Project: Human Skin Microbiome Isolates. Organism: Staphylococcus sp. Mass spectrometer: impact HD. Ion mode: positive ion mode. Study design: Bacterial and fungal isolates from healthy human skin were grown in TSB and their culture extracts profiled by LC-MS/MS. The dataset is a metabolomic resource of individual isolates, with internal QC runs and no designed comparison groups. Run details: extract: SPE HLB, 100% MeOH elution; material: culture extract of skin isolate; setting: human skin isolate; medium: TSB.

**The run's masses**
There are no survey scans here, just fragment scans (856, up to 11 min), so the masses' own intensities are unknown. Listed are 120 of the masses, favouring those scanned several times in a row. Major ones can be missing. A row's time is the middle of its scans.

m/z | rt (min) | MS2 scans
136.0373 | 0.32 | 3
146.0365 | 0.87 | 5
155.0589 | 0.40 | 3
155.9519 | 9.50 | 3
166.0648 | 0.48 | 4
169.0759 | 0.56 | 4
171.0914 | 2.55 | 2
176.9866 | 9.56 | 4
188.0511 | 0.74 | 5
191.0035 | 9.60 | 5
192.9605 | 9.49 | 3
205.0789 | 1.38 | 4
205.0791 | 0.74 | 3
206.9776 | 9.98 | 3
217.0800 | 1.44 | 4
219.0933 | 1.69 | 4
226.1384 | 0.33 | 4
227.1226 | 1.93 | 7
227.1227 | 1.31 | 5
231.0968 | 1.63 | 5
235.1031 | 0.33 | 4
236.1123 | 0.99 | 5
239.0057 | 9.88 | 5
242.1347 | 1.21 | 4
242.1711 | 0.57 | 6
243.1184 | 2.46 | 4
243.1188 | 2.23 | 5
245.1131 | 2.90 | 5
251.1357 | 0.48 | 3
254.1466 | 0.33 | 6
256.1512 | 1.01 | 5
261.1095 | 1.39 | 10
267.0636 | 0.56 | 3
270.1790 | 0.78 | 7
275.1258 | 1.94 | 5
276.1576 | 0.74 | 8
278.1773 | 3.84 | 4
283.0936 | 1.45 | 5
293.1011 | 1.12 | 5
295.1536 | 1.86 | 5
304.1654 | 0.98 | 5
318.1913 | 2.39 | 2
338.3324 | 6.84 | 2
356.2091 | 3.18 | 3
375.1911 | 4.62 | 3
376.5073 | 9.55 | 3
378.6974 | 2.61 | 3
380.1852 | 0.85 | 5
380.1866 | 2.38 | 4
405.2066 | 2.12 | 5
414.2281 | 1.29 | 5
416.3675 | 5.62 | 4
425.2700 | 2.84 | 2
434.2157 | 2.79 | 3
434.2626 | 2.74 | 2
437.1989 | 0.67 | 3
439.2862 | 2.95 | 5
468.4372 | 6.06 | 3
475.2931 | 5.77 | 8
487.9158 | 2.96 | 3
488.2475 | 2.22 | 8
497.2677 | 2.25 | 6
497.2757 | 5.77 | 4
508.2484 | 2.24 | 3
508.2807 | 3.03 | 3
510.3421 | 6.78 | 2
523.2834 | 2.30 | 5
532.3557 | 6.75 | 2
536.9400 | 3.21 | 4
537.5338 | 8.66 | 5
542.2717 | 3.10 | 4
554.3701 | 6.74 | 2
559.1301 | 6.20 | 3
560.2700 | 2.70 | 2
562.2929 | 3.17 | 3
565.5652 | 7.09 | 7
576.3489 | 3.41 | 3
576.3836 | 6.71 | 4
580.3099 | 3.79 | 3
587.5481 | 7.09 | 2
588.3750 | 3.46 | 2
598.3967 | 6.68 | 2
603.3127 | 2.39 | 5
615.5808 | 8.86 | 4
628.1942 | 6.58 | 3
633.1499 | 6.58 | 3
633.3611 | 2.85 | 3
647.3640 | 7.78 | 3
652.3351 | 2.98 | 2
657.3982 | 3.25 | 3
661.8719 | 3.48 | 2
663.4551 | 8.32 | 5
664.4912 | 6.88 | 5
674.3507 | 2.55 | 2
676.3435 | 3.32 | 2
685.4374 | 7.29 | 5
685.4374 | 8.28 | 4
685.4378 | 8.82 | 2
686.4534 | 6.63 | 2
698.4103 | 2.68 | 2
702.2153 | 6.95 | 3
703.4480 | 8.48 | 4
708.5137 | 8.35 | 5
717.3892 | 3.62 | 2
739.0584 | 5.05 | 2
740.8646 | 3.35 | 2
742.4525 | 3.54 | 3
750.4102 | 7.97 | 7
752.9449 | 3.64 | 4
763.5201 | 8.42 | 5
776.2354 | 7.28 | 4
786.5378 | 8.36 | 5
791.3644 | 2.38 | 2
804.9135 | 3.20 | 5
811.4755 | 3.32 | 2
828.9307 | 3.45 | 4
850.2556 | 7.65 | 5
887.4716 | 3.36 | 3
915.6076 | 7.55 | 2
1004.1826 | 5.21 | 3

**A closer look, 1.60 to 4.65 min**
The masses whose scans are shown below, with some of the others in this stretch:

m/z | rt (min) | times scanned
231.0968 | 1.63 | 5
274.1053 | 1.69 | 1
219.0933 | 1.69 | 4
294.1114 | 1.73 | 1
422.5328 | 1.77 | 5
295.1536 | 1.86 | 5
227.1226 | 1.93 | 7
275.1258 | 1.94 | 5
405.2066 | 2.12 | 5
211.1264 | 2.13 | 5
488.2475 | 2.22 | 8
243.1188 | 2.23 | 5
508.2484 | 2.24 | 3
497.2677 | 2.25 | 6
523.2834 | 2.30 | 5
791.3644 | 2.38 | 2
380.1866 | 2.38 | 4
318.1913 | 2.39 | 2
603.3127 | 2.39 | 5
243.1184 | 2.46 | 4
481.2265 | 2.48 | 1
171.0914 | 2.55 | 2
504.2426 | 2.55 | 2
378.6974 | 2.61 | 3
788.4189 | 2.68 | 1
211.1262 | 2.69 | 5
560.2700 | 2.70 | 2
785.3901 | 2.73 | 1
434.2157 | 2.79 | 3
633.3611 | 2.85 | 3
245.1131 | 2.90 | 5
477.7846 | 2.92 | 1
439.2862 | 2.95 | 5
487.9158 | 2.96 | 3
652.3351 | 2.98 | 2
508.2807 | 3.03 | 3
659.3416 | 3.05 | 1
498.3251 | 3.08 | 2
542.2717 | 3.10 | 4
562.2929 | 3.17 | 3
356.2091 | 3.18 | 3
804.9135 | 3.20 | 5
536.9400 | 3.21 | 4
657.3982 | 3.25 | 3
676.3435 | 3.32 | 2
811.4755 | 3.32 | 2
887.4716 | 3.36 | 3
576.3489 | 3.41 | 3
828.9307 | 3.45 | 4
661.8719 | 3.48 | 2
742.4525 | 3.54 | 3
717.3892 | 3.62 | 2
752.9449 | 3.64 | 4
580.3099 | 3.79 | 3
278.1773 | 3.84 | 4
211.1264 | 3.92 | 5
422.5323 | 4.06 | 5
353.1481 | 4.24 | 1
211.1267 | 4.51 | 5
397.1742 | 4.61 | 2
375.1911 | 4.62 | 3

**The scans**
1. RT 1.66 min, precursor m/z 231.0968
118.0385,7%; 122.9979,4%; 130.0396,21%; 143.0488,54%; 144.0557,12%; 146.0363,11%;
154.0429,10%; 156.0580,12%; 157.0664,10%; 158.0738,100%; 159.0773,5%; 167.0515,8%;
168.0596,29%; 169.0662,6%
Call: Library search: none. No formula scored well. Fragments with one fitting formula: 130.0396 C7H4N3+.

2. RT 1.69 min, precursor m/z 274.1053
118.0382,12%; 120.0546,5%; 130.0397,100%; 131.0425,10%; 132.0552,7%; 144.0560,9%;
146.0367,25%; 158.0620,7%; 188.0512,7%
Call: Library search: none. No formula scored well. Fragments with one fitting formula: 144.0560 C8H6N3+, 132.0552 C7H6N3+, 130.0397 C7H4N3+.

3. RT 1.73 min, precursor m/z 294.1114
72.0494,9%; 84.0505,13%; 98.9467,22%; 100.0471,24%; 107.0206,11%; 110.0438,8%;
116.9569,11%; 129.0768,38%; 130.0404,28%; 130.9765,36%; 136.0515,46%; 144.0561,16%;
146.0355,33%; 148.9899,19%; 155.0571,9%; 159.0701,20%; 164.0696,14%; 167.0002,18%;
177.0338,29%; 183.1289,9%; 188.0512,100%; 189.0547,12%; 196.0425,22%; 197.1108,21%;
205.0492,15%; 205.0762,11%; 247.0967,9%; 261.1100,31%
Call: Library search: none. No formula scored well. Fragments with one fitting formula: 144.0561 C8H6N3+, 130.0404 C7H4N3+.

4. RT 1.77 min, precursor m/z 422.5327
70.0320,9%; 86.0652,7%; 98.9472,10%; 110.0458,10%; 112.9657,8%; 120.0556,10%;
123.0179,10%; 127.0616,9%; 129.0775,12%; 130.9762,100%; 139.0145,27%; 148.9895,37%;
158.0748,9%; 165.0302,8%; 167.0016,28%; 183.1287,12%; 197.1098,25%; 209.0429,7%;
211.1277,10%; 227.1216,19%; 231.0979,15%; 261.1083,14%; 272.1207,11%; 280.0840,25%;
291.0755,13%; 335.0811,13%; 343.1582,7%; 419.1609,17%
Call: Reads as inorganic or metal-containing ion. A better scan would help confirm this. Estimated probability 0.78.

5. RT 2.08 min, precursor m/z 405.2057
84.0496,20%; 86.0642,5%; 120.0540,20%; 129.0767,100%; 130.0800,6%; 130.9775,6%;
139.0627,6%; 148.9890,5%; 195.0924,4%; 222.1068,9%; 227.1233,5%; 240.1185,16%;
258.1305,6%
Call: Probably not a sample metabolite as such: magnesium adduct ion, MgC14H34N2O8Na+. Estimated probability 0.58.

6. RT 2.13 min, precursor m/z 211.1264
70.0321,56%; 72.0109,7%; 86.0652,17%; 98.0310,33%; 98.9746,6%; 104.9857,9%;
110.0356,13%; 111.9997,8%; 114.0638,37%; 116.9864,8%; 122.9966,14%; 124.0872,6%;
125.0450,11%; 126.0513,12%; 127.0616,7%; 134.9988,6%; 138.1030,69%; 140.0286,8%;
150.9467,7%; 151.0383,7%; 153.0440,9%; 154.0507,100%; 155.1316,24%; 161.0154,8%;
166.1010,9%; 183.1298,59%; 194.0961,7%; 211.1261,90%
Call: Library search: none. No formula scored well.

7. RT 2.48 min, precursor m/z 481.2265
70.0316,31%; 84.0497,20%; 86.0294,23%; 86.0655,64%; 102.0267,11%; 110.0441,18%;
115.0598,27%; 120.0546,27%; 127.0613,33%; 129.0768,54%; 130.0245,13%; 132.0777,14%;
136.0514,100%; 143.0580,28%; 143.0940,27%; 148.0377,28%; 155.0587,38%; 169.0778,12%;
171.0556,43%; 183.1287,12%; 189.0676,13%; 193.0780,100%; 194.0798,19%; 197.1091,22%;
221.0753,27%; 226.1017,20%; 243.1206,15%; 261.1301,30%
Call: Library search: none. No formula scored well.

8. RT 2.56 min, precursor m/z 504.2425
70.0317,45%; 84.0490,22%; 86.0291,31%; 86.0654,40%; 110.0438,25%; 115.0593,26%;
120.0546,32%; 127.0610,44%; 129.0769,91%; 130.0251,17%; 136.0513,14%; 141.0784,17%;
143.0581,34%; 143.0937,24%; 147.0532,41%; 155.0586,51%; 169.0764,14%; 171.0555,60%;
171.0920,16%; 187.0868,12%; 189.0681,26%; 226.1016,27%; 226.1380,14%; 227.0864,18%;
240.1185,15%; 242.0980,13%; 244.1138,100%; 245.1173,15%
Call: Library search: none. No formula scored well. Fragments with one fitting formula: 171.0920 C11H11N2+, 169.0764 C11H9N2+.

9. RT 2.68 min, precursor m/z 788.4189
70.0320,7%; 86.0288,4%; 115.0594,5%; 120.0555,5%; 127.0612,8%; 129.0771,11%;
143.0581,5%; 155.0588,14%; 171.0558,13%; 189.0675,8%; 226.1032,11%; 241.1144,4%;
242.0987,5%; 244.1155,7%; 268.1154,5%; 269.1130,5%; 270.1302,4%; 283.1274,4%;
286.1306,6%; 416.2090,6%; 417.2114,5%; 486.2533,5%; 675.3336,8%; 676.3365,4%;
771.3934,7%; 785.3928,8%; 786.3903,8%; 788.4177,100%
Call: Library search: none. No formula scored well.

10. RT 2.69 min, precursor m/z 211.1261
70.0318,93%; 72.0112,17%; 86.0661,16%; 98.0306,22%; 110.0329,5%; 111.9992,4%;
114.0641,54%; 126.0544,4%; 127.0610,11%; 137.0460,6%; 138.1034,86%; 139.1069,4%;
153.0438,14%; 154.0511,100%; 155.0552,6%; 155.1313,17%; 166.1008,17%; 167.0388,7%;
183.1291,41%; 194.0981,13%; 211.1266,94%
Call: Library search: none. No formula scored well. Neutral losses: NH3 to 194.0981.

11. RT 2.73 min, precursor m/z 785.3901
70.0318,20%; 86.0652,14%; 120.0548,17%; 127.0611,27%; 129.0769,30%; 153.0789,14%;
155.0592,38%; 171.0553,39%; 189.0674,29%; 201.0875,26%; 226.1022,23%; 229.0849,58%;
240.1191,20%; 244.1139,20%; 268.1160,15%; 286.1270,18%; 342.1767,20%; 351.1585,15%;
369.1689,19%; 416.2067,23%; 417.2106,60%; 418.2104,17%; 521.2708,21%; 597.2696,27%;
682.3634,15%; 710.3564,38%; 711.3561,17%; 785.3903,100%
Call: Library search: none. No formula scored well. Neutral losses: C2H5NO2 to 710.3564.

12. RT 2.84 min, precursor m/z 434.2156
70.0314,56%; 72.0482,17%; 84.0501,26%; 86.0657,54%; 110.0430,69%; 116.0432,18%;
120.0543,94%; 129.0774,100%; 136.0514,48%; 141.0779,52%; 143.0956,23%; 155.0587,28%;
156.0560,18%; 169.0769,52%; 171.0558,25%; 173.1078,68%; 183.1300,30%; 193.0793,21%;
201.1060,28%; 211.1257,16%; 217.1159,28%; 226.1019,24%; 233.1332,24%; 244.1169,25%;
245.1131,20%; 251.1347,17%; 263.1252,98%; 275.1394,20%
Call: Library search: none. No formula scored well. Fragments with one fitting formula: 173.1078 C11H13N2+, 156.0560 C9H6N3+.

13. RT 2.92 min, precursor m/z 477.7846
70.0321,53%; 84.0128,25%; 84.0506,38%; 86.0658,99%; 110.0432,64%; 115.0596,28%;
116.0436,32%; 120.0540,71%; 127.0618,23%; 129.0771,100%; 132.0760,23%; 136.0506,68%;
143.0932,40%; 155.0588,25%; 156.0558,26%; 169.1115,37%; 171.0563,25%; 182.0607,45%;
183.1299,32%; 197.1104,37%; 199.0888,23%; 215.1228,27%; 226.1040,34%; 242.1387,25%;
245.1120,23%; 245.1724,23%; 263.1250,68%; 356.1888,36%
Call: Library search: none. No formula scored well. Fragments with one fitting formula: 156.0558 C9H6N3+, 143.0932 C5H11N4O+.

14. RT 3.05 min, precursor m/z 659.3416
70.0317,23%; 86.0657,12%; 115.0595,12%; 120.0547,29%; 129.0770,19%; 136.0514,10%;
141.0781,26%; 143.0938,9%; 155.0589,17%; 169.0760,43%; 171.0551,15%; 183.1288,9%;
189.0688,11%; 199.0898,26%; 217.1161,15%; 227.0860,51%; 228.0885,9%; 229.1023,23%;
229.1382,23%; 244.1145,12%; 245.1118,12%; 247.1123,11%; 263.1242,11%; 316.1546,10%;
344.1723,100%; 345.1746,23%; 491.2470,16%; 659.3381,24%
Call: Best ion formula, uncertain: C32H47N6O9+. This spectrum alone may not be enough to confirm it. Estimated probability 0.76.
Structure candidates for C32H46N6O9 [M+H]+, most likely first: CC(N)C(=O)N1CCCC1C(=O)NC(Cc1ccccc1)C(=O)N1CCCC1C(=O)NC(CCC(=O)O)C(=O)NC(C(=O)O)C(C)C (in silico), p=17% | something else, p=83%
Assigned peaks: 129.0770 = C4H9N4O+ | 136.0514 = C6H6N3O+ | 169.0760 = C11H9N2+ | 171.0551 = C10H7N2O+ | 227.0860 = C18H11+ | 229.1023 = C6H17N2O7+ | 244.1145 = C6H18N3O7+ | 245.1118 = C8H15N5O4+• | 247.1123 = C18H15O+ | 344.1723 = C17H22N5O3+ | 491.2470 = C19H35N6O9+ | 659.3381 = C32H47N6O9+ (precursor)

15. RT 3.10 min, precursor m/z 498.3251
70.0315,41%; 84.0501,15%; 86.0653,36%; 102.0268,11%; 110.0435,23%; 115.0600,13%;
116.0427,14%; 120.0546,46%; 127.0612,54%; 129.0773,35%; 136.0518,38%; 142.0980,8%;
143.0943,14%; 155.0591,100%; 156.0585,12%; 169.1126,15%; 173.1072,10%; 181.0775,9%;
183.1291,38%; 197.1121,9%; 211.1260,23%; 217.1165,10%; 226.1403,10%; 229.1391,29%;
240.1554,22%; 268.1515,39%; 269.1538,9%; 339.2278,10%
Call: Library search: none. No formula scored well. Fragments with one fitting formula: 173.1072 C11H13N2+.

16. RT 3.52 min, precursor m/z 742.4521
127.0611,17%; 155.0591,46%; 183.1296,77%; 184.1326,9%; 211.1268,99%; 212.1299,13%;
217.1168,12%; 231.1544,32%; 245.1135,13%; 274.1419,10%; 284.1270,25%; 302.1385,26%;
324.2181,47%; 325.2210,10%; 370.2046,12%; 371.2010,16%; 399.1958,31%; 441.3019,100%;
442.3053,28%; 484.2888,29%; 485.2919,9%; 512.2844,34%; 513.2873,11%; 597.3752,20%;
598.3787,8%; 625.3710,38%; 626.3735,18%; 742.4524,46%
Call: Best ion formula, uncertain: C38H60N7O8+. This spectrum alone may not be enough to confirm it. Estimated probability 0.57.
Structure candidates for C38H59N7O8 [M+H]+, most likely first: CCC(C)C(NC(=O)C(NC(=O)C1CCCN1C(=O)C(Cc1ccccc1)NC(=O)C1CCCN1C(=O)CN)C(C)CC)C(=O)NC(C(=O)O)C(C)C, p=13% | CCC(C)C(NC(=O)C1CCCN1C(=O)C(Cc1ccccc1)NC(=O)C1CCCN1C(=O)CN)C(=O)NC(CC(C)C)C(=O)NC(C(=O)O)C(C)C, p=7% | something else, p=80%
Assigned peaks: 127.0611 = C4H7N4O+ | 245.1135 = C10H17N2O5+ | 274.1419 = C12H16N7O+ | 284.1270 = C15H16N4O2+• | 302.1385 = C17H20NO4+ | 324.2181 = C19H26N5+ | 370.2046 = C11H28N7O7+ | 371.2010 = C26H27O2+ | 399.1958 = C27H27O3+ | 597.3752 = C32H49N6O5+ | 625.3710 = C33H49N6O6+ | 742.4524 = C38H60N7O8+ (precursor)

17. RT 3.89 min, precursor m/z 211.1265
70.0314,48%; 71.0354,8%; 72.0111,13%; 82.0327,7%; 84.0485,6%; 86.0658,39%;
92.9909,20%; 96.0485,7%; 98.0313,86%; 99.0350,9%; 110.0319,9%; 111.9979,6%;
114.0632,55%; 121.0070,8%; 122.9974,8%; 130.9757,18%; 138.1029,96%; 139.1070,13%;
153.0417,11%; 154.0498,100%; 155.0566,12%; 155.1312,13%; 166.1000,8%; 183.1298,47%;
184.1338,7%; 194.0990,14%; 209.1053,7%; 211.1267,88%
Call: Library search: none. No formula scored well. Neutral losses: NH3 to 194.0990.

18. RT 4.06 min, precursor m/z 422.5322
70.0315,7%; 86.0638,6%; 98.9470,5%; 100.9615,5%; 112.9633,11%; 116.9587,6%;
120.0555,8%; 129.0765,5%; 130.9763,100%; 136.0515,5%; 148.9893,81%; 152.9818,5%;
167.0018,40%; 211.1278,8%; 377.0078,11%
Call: Reads as inorganic or metal-containing ion. Estimated probability 0.80.

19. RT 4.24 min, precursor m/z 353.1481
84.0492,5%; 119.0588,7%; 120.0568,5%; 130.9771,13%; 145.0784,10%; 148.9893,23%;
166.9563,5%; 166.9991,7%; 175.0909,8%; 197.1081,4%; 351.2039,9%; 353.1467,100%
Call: Best ion formula, uncertain: C18H22N2NaO4+. A better scan would help confirm this.

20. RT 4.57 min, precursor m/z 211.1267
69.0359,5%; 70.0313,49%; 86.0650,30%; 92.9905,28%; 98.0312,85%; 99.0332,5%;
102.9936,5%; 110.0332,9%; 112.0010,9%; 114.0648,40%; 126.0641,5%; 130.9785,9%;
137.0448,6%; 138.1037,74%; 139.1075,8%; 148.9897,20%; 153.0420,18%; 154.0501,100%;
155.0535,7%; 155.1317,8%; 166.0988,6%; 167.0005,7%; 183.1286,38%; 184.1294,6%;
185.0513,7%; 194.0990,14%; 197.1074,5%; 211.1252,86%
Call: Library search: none. No formula scored well. Neutral losses: NH3 to 194.0990.

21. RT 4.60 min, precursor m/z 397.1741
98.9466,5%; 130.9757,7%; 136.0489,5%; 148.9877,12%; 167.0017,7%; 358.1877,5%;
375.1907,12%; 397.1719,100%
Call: Best ion formula, uncertain: C20H26N2NaO5+. A better scan would help confirm this.

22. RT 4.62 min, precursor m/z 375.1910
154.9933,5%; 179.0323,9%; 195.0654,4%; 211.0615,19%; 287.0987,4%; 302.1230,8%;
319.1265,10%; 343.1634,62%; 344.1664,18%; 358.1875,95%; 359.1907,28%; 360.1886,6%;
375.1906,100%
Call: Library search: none. No formula scored well. Neutral losses: CH4O to 343.1634, C4H8 to 319.1265.

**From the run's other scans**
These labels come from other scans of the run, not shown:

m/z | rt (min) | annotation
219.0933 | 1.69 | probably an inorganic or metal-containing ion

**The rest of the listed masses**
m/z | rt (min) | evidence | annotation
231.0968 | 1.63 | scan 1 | no label
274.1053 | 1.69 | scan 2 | no label
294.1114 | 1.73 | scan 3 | no label
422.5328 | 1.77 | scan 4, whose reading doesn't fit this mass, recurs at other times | no label (perhaps background, or a peak's tail)
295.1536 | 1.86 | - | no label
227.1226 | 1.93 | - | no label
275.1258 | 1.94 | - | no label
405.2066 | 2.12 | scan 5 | probably a magnesium adduct ion
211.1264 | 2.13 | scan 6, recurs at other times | no label (perhaps background, or a peak's tail)
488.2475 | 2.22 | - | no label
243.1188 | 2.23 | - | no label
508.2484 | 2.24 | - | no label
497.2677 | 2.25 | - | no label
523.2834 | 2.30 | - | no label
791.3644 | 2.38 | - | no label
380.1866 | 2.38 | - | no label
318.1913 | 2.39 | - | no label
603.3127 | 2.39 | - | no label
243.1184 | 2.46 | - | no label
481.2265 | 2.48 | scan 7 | no label
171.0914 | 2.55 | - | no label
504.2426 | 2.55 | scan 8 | no label
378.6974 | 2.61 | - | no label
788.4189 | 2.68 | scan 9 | no label
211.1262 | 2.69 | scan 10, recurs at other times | no label (perhaps background, or a peak's tail)
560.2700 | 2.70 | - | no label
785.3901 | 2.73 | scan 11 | no label
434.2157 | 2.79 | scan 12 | no label
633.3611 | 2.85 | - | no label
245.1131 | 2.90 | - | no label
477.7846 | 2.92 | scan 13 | no label
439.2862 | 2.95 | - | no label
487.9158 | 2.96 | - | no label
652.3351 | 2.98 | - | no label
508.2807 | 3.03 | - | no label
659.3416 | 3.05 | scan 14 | tentatively C32H47N6O9+
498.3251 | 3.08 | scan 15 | no label
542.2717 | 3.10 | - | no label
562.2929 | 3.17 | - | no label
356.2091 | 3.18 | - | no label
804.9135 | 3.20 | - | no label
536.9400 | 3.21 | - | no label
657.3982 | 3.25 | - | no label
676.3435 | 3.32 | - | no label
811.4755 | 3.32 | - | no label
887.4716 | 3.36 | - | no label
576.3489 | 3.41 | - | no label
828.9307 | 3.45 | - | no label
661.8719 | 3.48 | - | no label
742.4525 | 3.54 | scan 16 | tentatively C38H60N7O8+
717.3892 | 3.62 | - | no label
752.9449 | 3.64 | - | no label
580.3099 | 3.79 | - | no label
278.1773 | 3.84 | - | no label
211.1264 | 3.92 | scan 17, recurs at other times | no label (perhaps background, or a peak's tail)
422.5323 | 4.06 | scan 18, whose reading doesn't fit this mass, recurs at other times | no label (perhaps background, or a peak's tail)
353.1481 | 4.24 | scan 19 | tentatively C18H22N2NaO4+
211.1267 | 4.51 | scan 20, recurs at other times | no label (perhaps background, or a peak's tail)
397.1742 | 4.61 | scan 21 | tentatively C20H26N2NaO5+
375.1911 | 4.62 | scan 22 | no label